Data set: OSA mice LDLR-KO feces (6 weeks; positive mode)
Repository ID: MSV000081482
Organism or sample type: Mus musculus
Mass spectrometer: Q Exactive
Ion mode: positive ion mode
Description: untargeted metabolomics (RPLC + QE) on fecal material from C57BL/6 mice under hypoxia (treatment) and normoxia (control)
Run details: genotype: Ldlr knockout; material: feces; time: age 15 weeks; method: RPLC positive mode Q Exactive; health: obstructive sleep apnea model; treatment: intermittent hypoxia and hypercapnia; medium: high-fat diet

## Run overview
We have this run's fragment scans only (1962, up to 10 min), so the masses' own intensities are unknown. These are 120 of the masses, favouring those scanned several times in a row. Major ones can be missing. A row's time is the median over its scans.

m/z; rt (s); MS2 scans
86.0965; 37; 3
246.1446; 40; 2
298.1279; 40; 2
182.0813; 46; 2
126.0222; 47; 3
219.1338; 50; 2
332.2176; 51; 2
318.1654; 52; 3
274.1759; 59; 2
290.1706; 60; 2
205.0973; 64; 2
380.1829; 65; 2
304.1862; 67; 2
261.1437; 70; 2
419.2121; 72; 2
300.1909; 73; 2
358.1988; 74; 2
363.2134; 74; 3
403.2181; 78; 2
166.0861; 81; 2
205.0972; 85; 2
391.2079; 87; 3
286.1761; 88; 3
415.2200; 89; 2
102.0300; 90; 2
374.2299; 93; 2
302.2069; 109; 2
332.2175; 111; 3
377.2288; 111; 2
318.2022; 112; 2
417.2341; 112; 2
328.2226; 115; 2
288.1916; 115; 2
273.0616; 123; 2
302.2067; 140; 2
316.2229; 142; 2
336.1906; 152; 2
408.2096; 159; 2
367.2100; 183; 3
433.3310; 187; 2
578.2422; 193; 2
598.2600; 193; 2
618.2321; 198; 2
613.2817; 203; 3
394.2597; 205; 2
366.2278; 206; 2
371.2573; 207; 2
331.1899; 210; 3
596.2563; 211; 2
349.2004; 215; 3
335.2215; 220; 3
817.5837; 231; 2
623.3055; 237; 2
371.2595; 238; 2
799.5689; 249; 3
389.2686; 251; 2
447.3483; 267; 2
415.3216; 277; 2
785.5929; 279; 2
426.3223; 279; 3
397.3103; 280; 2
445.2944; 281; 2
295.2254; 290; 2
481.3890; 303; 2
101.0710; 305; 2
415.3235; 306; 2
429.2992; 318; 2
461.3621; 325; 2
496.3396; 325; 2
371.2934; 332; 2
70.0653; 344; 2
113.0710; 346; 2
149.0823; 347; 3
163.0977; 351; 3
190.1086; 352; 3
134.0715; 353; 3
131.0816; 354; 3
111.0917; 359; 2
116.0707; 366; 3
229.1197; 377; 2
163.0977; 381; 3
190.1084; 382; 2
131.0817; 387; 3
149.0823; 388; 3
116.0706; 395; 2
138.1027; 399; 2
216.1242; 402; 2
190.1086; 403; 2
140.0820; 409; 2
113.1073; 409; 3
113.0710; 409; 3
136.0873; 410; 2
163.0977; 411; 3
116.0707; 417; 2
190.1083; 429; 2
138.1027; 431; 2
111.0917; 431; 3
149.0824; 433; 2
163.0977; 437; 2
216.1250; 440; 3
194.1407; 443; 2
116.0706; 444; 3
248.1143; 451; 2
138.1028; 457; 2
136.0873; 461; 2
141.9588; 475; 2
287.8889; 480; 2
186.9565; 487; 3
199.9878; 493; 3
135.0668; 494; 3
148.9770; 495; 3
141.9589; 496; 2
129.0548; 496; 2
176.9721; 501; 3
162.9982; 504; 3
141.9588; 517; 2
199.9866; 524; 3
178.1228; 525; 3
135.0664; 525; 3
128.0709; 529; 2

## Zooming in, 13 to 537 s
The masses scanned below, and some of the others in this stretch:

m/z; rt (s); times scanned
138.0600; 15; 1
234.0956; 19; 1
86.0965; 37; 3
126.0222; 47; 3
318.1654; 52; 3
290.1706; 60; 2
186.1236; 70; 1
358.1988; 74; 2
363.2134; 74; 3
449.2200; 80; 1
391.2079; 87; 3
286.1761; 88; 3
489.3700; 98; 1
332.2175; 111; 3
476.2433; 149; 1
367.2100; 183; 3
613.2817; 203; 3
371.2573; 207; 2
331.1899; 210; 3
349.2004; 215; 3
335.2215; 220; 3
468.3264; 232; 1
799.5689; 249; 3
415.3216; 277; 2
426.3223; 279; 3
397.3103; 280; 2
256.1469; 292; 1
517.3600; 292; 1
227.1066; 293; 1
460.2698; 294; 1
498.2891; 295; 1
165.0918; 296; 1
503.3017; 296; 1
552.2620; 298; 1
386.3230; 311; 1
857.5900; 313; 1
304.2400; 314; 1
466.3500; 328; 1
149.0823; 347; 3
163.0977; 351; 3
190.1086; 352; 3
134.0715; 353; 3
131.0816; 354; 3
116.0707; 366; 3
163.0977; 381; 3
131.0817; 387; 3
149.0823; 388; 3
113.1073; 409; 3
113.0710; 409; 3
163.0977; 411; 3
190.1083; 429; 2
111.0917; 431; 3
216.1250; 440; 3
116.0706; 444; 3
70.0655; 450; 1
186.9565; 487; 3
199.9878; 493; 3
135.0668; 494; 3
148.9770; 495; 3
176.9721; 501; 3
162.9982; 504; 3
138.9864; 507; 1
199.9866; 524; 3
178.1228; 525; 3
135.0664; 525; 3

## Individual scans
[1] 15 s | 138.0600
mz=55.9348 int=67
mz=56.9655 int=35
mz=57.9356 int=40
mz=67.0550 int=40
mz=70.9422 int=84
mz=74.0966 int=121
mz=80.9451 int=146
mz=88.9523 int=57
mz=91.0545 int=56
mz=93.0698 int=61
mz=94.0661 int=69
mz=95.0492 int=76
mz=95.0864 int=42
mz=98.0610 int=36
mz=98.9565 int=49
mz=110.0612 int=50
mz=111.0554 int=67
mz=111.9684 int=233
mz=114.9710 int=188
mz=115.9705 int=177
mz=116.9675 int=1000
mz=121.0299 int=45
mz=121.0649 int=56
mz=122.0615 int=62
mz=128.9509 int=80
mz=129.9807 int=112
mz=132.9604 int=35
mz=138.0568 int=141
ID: By mass alone: 74.0966 C4H12N+. Formula: undetermined. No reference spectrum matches.

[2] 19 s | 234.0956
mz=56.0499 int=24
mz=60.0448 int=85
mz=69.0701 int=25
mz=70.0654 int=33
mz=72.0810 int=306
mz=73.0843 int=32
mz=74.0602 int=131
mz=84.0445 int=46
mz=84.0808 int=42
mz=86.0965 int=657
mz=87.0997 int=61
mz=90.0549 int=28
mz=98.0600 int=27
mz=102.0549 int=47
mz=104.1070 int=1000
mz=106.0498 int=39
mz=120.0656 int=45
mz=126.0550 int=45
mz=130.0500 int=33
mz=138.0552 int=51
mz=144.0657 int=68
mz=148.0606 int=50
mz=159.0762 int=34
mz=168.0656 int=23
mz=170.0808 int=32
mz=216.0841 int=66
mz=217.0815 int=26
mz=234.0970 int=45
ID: Best ion formula, uncertain: C9H16NO6+. This spectrum alone may not be enough to confirm it. Estimated probability 0.63.
Structure candidates for C9H17NO7 [M+H-H2O]+, most likely first: CC(NC(C=O)C(O)C(O)C(O)CO)C(=O)O: 0.19; none of these: 0.81
Peak assignments: 234.0970 C9H16NO6+ (precursor); 148.0606 C5H10NO4+ (C4H6O2 lost); 144.0657 C6H10NO3+ (C3H6O3 lost); 138.0552 C7H8NO2+; 126.0550 C6H8NO2+; 120.0656 C4H10NO3+; 104.1070 C5H14NO+; 102.0549 C4H8NO2+; 86.0965 C5H12N+; 84.0808 C5H10N+; 84.0445 C4H6NO+; 74.0602 C3H8NO+; 72.0810 C4H10N+; 60.0448 C2H6NO+

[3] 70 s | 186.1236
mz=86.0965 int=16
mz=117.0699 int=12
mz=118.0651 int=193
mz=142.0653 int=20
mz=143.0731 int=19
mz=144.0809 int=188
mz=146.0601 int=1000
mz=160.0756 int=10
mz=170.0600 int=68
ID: Formula: undetermined. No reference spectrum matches.

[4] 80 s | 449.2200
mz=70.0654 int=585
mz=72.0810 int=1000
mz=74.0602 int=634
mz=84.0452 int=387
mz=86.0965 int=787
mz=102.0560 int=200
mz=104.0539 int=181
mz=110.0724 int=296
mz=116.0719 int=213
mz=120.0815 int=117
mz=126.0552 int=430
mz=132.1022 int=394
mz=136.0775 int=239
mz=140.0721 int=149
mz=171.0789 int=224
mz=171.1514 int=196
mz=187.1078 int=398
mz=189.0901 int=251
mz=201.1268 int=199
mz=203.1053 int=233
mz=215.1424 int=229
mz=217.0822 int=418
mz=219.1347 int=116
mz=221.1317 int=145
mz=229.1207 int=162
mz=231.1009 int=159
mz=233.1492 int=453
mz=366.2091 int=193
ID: By mass alone: 120.0815 C8H10N+, 102.0560 C4H8NO2+, 86.0965 C5H12N+, 84.0452 C4H6NO+, 74.0602 C3H8NO+, 72.0810 C4H10N+, 70.0654 C4H8N+. Formula: undetermined. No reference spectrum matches.

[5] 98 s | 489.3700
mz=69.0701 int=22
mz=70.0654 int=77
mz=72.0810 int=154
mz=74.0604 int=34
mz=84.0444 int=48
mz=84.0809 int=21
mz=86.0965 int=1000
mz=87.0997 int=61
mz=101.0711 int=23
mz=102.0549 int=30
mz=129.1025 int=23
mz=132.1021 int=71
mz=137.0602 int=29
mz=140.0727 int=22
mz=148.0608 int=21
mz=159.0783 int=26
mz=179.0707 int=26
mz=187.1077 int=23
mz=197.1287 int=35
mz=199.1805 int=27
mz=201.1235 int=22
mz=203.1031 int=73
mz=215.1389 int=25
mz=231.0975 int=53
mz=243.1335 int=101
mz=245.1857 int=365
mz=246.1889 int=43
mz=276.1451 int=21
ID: By mass alone: 86.0965 C5H12N+, 72.0810 C4H10N+, 70.0654 C4H8N+. Formula candidates: C29H49N2O4+ 0.26. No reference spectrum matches.

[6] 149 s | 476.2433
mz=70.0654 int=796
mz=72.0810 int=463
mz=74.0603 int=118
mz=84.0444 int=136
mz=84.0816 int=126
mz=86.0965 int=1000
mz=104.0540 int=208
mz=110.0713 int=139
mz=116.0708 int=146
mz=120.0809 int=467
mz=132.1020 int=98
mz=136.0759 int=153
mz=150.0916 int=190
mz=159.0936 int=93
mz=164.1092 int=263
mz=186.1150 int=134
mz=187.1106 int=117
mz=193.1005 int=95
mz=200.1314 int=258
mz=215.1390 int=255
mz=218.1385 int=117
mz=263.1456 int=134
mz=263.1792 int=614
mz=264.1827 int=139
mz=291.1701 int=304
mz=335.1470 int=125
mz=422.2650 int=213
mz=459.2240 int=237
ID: By mass alone: 120.0809 C8H10N+, 116.0708 C5H10NO2+, 86.0965 C5H12N+, 84.0816 C5H10N+, 84.0444 C4H6NO+, 74.0603 C3H8NO+, 72.0810 C4H10N+, 70.0654 C4H8N+. Formula: undetermined. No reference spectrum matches.

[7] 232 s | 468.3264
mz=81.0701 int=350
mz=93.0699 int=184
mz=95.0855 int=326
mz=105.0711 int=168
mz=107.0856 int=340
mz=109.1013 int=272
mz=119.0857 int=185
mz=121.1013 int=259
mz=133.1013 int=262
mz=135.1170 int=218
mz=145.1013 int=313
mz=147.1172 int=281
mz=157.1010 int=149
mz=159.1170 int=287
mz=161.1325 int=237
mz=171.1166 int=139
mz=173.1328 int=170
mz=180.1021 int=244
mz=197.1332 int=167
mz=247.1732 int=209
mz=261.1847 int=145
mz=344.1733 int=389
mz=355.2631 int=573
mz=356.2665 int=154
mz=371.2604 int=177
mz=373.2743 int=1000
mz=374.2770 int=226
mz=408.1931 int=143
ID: By mass alone: 173.1328 C13H17+, 171.1166 C13H15+, 161.1325 C12H17+, 159.1170 C12H15+, 157.1010 C12H13+, 147.1172 C11H15+, 145.1013 C11H13+, 135.1170 C10H15+, 133.1013 C10H13+, 121.1013 C9H13+, 119.0857 C9H11+, 109.1013 C8H13+, 107.0856 C8H11+, 95.0855 C7H11+, 93.0699 C7H9+, 81.0701 C6H9+. Formula: undetermined. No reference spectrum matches.

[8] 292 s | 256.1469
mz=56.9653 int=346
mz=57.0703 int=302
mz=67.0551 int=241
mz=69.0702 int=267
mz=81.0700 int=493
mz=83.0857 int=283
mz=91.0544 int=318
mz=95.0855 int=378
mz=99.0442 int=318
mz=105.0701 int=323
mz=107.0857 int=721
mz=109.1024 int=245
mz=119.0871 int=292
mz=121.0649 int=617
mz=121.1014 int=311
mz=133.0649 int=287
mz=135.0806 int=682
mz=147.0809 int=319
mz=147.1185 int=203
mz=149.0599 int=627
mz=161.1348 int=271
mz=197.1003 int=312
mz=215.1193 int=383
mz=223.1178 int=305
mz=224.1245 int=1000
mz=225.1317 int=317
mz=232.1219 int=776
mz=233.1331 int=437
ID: By mass alone: 121.1014 C9H13+, 107.0857 C8H11+, 105.0701 C8H9+, 95.0855 C7H11+, 91.0544 C7H7+, 83.0857 C6H11+, 81.0700 C6H9+, 69.0702 C5H9+, 67.0551 C5H7+, 57.0703 C4H9+. Formula: undetermined. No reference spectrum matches.

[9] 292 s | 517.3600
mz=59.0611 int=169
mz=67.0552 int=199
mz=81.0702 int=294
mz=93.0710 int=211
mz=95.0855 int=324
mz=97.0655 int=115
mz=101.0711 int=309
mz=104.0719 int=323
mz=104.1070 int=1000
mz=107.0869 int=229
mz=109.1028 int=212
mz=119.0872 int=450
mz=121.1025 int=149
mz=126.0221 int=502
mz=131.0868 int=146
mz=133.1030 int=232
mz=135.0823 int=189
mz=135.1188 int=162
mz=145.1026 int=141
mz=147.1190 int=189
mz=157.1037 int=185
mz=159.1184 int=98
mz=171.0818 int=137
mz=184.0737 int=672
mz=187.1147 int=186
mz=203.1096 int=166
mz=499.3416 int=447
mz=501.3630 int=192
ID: By mass alone: 104.1070 C5H14NO+, 101.0711 C4H9N2O+, 97.0655 C6H9O+, 95.0855 C7H11+, 93.0710 C7H9+, 81.0702 C6H9+, 67.0552 C5H7+, 59.0611 C2H7N2+. Formula: undetermined. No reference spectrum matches.

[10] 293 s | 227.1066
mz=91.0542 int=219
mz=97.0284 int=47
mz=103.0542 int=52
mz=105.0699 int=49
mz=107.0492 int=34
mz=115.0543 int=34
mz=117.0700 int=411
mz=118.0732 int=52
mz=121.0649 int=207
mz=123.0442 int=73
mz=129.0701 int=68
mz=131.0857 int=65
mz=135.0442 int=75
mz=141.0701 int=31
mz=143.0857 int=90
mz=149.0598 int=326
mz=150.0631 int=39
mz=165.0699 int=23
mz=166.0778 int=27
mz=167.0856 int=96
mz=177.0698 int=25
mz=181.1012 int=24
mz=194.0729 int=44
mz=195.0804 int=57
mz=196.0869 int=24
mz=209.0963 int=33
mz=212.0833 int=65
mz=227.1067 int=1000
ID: Tentatively Pinosylvin methyl ether, COc1cc(O)cc(C=Cc2ccccc2)c1 (C15H14O2, [M+H]+). Estimated probability 0.57. Likely class: Stilbenes.
Structure candidates for C15H14O2 [M+H]+, most likely first: Pinosylvin methyl ether, COc1cc(O)cc(C=Cc2ccccc2)c1: 0.57; C=C1C(OC)=CC(=O)C1C=Cc1ccccc1: 0.04; 5-methoxy-2-[(E)-2-phenylethenyl]phenol, COc1ccc(C=Cc2ccccc2)c(O)c1: 0.03; none of these: 0.36
Peak assignments: 227.1067 C15H15O2+ (precursor); 212.0833 C14H12O2+•; 209.0963 C15H13O+ (H2O lost); 195.0804 C14H11O+ (CH4O lost); 194.0729 C14H10O+•; 181.1012 C14H13+ (CH2O2 lost); 177.0698 C14H9+; 167.0856 C13H11+ (C2H4O2 lost); 165.0699 C13H9+ (C2H6O2 lost); 149.0598 C9H9O2+ (C6H6 lost); 143.0857 C11H11+ (C4H4O2 lost); 141.0701 C11H9+ (C4H6O2 lost); 135.0442 C8H7O2+ (C7H8 lost); 131.0857 C10H11+ (C5H4O2 lost); 129.0701 C10H9+ (C5H6O2 lost); 123.0442 C7H7O2+; 121.0649 C8H9O+; 117.0700 C9H9+; 115.0543 C9H7+; 107.0492 C7H7O+; 105.0699 C8H9+; 103.0542 C8H7+; 97.0284 C5H5O2+; 91.0542 C7H7+

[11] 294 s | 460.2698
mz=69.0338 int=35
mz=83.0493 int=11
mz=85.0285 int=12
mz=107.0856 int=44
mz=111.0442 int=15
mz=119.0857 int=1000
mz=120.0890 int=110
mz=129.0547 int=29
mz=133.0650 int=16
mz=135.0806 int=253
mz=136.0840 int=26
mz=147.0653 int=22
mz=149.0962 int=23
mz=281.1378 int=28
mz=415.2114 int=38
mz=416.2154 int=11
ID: By mass alone: 119.0857 C9H11+. Formula: undetermined. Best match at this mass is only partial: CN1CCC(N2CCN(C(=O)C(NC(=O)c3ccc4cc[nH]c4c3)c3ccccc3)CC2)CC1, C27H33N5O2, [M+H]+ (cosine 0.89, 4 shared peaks).

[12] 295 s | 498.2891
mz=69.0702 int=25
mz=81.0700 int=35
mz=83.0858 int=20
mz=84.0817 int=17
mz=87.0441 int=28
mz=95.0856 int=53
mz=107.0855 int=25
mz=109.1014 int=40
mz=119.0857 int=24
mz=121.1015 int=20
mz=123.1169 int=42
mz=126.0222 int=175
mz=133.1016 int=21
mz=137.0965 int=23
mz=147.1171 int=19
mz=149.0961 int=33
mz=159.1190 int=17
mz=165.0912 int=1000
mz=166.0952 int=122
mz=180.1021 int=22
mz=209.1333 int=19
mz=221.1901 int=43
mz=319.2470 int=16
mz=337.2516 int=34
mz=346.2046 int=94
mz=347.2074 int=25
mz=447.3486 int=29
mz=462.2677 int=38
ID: Likely formula C26H43NO6S ([M+H]+, ion C26H44NO6S+). Estimated probability 0.85. Likely class: Prenol lipids.
Structure candidates for C26H43NO6S [M+H]+, most likely first: Cc1c(C)c2c(c(C)c1O)CCC(C)(CCCC(C)CCCC(C)C(=O)NCCS(=O)(=O)O)O2 (in silico): 0.15; none of these: 0.85
Peak assignments: 346.2046 C17H32NO4S+; 221.1901 C15H25O+; 165.0912 C10H13O2+; 126.0222 C2H8NO3S+; 123.1169 C9H15+; 109.1014 C8H13+; 95.0856 C7H11+

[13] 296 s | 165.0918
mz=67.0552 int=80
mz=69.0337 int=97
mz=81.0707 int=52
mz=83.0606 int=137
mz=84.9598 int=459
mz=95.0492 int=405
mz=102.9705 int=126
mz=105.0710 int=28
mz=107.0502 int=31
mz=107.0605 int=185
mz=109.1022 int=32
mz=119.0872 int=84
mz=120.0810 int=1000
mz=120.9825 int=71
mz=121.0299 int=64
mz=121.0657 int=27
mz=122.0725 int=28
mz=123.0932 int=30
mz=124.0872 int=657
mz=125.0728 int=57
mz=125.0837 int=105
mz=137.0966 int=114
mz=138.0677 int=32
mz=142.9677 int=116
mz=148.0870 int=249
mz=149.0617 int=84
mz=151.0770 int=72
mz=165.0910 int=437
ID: Mass differences fit CO to 137.0966. By mass alone: 137.0966 C9H13O+, 120.0810 C8H10N+, 81.0707 C6H9+, 69.0337 C4H5O+, 67.0552 C5H7+. Formula: undetermined. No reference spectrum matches.

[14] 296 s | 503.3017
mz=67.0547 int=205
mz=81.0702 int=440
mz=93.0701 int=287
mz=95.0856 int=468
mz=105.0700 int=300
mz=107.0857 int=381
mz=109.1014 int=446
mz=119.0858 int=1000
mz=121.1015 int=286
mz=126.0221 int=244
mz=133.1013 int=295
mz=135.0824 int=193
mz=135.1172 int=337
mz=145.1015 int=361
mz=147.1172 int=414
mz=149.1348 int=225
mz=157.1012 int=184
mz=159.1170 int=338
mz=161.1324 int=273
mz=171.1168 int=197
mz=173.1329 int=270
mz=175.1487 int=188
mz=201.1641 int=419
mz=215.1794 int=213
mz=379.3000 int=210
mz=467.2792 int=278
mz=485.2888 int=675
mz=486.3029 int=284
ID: Best ion formula, uncertain: C29H43O7+. This scan alone may not settle the call. Estimated probability 0.69.
Peak assignments: 485.2888 C29H41O6+ (H2O lost); 467.2792 C29H39O5+ (2 H2O lost); 379.3000 C27H39O+; 215.1794 C16H23+; 201.1641 C15H21+; 175.1487 C13H19+; 173.1329 C13H17+; 171.1168 C13H15+; 161.1324 C12H17+; 159.1170 C12H15+; 157.1012 C12H13+; 147.1172 C11H15+; 145.1015 C11H13+; 135.1172 C10H15+; 133.1013 C10H13+; 121.1015 C9H13+; 119.0858 C9H11+; 109.1014 C8H13+; 107.0857 C8H11+; 105.0700 C8H9+; 95.0856 C7H11+; 93.0701 C7H9+; 81.0702 C6H9+; 67.0547 C5H7+

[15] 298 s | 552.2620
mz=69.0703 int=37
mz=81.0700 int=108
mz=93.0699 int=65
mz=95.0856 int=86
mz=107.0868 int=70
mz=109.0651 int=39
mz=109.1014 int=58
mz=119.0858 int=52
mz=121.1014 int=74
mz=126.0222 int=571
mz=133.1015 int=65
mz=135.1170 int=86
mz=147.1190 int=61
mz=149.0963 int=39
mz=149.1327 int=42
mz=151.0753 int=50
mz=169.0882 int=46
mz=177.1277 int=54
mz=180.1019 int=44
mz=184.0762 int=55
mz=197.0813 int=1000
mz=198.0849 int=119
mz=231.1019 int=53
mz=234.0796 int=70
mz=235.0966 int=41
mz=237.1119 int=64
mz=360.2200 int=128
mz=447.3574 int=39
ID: Best ion formula, uncertain: C24H42NO13+. This spectrum alone may not be enough to confirm it. Estimated probability 0.58.
Peak assignments: 237.1119 C13H17O4+; 235.0966 C13H15O4+; 231.1019 C14H15O3+; 197.0813 C10H13O4+; 184.0762 C12H10NO+; 180.1019 C10H14NO2+; 177.1277 C12H17O+; 151.0753 C9H11O2+; 149.1327 C11H17+; 135.1170 C10H15+; 133.1015 C10H13+; 121.1014 C9H13+; 119.0858 C9H11+; 109.1014 C8H13+; 95.0856 C7H11+; 93.0699 C7H9+; 81.0700 C6H9+

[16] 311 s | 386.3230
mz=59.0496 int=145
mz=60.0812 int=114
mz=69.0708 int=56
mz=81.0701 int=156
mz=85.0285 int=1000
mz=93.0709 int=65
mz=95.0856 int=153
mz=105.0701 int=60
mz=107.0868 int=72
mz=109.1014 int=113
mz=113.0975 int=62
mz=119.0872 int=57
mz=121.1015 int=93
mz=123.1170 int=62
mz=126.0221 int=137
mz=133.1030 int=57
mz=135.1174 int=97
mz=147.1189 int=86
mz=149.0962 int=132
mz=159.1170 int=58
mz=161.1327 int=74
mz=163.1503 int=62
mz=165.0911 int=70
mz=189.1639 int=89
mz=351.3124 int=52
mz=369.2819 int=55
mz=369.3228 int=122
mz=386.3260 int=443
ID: By mass alone: 161.1327 C12H17+, 159.1170 C12H15+, 135.1174 C10H15+, 123.1170 C9H15+, 121.1015 C9H13+, 109.1014 C8H13+, 105.0701 C8H9+, 95.0856 C7H11+, 93.0709 C7H9+, 85.0285 C4H5O2+, 81.0701 C6H9+, 69.0708 C5H9+, 60.0812 C3H10N+, 59.0496 C3H7O+. Formula: undetermined. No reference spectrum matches.

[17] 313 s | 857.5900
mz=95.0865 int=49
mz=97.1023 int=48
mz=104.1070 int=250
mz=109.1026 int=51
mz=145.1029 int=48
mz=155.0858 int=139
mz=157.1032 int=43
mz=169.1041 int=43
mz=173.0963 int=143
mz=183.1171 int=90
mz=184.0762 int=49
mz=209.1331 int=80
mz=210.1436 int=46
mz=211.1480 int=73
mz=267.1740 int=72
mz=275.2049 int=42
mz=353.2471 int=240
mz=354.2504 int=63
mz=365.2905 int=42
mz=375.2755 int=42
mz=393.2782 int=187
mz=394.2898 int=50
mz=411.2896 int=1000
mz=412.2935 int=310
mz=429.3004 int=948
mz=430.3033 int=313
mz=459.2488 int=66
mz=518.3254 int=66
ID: Best ion formula, uncertain: C54H81O8+. Another ion of the same compound would help confirm this. Estimated probability 0.72.
Peak assignments: 429.3004 C27H41O4+; 411.2896 C27H39O3+; 393.2782 C27H37O2+; 375.2755 C20H39O6+; 365.2905 C19H41O6+; 353.2471 C24H33O2+; 267.1740 C19H23O+; 211.1480 C16H19+; 209.1331 C16H17+; 183.1171 C14H15+; 173.0963 C12H13O+; 155.0858 C12H11+; 95.0865 C7H11+

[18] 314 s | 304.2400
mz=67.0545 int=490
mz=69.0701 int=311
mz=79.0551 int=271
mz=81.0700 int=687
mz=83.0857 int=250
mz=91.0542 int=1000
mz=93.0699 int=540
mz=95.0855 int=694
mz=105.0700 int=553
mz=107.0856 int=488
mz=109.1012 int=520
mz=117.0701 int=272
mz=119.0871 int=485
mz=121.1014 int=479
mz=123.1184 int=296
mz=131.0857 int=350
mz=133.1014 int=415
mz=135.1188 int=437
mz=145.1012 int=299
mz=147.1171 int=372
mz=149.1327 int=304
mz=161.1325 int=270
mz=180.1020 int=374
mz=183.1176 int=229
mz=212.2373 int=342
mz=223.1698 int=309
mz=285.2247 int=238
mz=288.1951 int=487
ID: By mass alone: 161.1325 C12H17+, 149.1327 C11H17+, 147.1171 C11H15+, 145.1012 C11H13+, 133.1014 C10H13+, 131.0857 C10H11+, 121.1014 C9H13+, 117.0701 C9H9+, 109.1012 C8H13+, 107.0856 C8H11+, 105.0700 C8H9+, 95.0855 C7H11+, 93.0699 C7H9+, 91.0542 C7H7+, 83.0857 C6H11+, 81.0700 C6H9+, 79.0551 C6H7+, 69.0701 C5H9+, 67.0545 C5H7+. Formula: undetermined. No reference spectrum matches.

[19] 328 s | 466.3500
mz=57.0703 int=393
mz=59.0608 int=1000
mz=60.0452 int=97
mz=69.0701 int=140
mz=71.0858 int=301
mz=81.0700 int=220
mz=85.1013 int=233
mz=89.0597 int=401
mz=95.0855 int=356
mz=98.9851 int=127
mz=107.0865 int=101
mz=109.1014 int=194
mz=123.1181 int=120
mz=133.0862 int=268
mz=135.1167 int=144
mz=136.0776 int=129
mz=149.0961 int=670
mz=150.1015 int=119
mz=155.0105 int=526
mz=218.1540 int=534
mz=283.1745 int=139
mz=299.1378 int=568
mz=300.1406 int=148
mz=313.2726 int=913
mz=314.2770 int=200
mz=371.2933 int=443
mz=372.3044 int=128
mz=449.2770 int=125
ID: Best ion formula, uncertain: C27H48NO5+. Estimated probability 0.70.
Peak assignments: 372.3044 C25H40O2+•; 371.2933 C25H39O2+; 313.2726 C19H37O3+; 218.1540 C14H20NO+; 149.0961 C10H13O+; 135.1167 C10H15+; 109.1014 C8H13+; 107.0865 C8H11+; 95.0855 C7H11+; 85.1013 C6H13+; 81.0700 C6H9+; 71.0858 C5H11+; 69.0701 C5H9+; 57.0703 C4H9+

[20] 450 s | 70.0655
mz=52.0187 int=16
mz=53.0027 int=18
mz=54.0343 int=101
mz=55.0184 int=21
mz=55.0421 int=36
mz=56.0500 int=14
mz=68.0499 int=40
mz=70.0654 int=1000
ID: Likely formula C4H7N ([M+H]+, ion C4H8N+). Estimated probability 0.99.
Structure candidates for C4H7N [M+H]+, most likely first: 1-Pyrroline, C1=NCCC1: 0.15; 2-methylcyclopropan-1-imine, CC1CC1=N: 0.04; none of these: 0.81
Peak assignments: 70.0654 C4H8N+ (precursor); 56.0500 C3H6N+ (CH2 lost); 54.0343 C3H4N+ (CH4 lost)

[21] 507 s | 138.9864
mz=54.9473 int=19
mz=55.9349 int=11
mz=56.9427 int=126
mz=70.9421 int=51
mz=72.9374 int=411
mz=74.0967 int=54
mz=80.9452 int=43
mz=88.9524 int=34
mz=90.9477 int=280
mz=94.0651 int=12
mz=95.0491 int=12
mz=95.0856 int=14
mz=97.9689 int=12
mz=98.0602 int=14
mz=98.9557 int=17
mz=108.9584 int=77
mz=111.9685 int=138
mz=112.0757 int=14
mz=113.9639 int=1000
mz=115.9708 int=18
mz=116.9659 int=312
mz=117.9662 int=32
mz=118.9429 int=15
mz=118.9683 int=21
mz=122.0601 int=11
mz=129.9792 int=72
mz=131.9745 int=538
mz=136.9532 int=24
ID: Likely inorganic or metal-containing ion. Estimated probability 0.80.

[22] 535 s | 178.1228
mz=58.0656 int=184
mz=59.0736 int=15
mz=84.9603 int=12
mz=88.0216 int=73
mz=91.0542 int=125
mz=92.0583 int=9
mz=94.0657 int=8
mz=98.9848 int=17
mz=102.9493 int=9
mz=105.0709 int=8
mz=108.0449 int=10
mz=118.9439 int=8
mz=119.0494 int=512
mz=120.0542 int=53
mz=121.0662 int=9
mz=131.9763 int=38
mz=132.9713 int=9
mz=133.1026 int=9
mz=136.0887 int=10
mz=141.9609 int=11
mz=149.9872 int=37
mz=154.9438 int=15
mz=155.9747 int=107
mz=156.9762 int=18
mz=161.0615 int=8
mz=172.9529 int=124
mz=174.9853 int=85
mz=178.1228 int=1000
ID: Composition C11H16NO+; not identified further. Estimated probability 0.99. Likely class: Benzene and substituted derivatives.
Structure candidates for C11H16NO [M]+, most likely first: (2-formylphenyl)methyl-trimethylazanium, C[N+](C)(C)Cc1ccccc1C=O: 0.28; (3-formylphenyl)methyl-trimethylazanium, C[N+](C)(C)Cc1cccc(C=O)c1: 0.22; trimethyl(phenacyl)azanium, C[N+](C)(C)CC(=O)c1ccccc1: 0.10; none of these: 0.40
Peak assignments: 178.1228 C11H16NO+ (precursor); 119.0494 C8H7O+ (C3H9N lost); 91.0542 C7H7+ (C4H9NO lost); 58.0656 C3H8N+

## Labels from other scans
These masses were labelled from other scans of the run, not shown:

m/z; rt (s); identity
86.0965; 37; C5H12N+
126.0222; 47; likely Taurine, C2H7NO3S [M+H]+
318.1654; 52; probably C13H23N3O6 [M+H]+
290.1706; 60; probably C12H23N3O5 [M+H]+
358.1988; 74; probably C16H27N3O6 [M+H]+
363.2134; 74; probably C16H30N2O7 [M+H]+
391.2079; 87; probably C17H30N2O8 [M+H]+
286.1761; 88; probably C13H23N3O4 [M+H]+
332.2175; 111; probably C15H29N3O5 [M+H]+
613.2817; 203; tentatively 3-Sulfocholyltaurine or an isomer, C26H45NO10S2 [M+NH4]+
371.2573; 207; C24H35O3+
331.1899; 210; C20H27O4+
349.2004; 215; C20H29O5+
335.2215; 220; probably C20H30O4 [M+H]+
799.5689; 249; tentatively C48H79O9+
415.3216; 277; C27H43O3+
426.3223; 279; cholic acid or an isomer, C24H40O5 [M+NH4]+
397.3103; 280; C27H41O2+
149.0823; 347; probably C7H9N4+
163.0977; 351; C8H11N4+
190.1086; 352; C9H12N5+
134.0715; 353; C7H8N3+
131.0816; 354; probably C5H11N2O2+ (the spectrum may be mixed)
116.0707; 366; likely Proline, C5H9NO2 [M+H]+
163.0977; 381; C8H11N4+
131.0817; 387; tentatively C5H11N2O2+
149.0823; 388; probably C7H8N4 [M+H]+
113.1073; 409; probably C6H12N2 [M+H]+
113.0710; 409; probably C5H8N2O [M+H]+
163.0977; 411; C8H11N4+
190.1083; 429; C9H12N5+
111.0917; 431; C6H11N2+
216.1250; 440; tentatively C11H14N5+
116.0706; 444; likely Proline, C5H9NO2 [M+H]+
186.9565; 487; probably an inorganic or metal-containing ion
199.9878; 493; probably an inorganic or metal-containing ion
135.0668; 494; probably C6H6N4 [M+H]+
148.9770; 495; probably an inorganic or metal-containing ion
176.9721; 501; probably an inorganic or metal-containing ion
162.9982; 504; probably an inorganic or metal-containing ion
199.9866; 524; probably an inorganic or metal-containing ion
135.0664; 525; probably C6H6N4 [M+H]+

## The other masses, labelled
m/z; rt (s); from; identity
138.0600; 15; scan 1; not assigned
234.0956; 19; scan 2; tentatively C9H16NO6+
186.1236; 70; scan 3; not assigned
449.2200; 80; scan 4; not assigned
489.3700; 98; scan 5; not assigned
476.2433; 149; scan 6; not assigned
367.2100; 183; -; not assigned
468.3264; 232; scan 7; not assigned
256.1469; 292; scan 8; not assigned
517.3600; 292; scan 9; not assigned
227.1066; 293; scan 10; tentatively Pinosylvin methyl ether, C15H14O2 [M+H]+
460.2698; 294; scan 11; not assigned
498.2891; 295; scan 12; probably C26H43NO6S [M+H]+
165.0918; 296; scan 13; not assigned
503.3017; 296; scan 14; tentatively C29H43O7+
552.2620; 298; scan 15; tentatively C24H42NO13+
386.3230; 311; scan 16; not assigned
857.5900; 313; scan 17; tentatively C54H81O8+
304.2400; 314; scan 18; not assigned
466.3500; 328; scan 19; tentatively C27H48NO5+
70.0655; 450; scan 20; probably C4H7N [M+H]+
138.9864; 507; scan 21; probably an inorganic or metal-containing ion
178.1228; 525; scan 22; C11H16NO+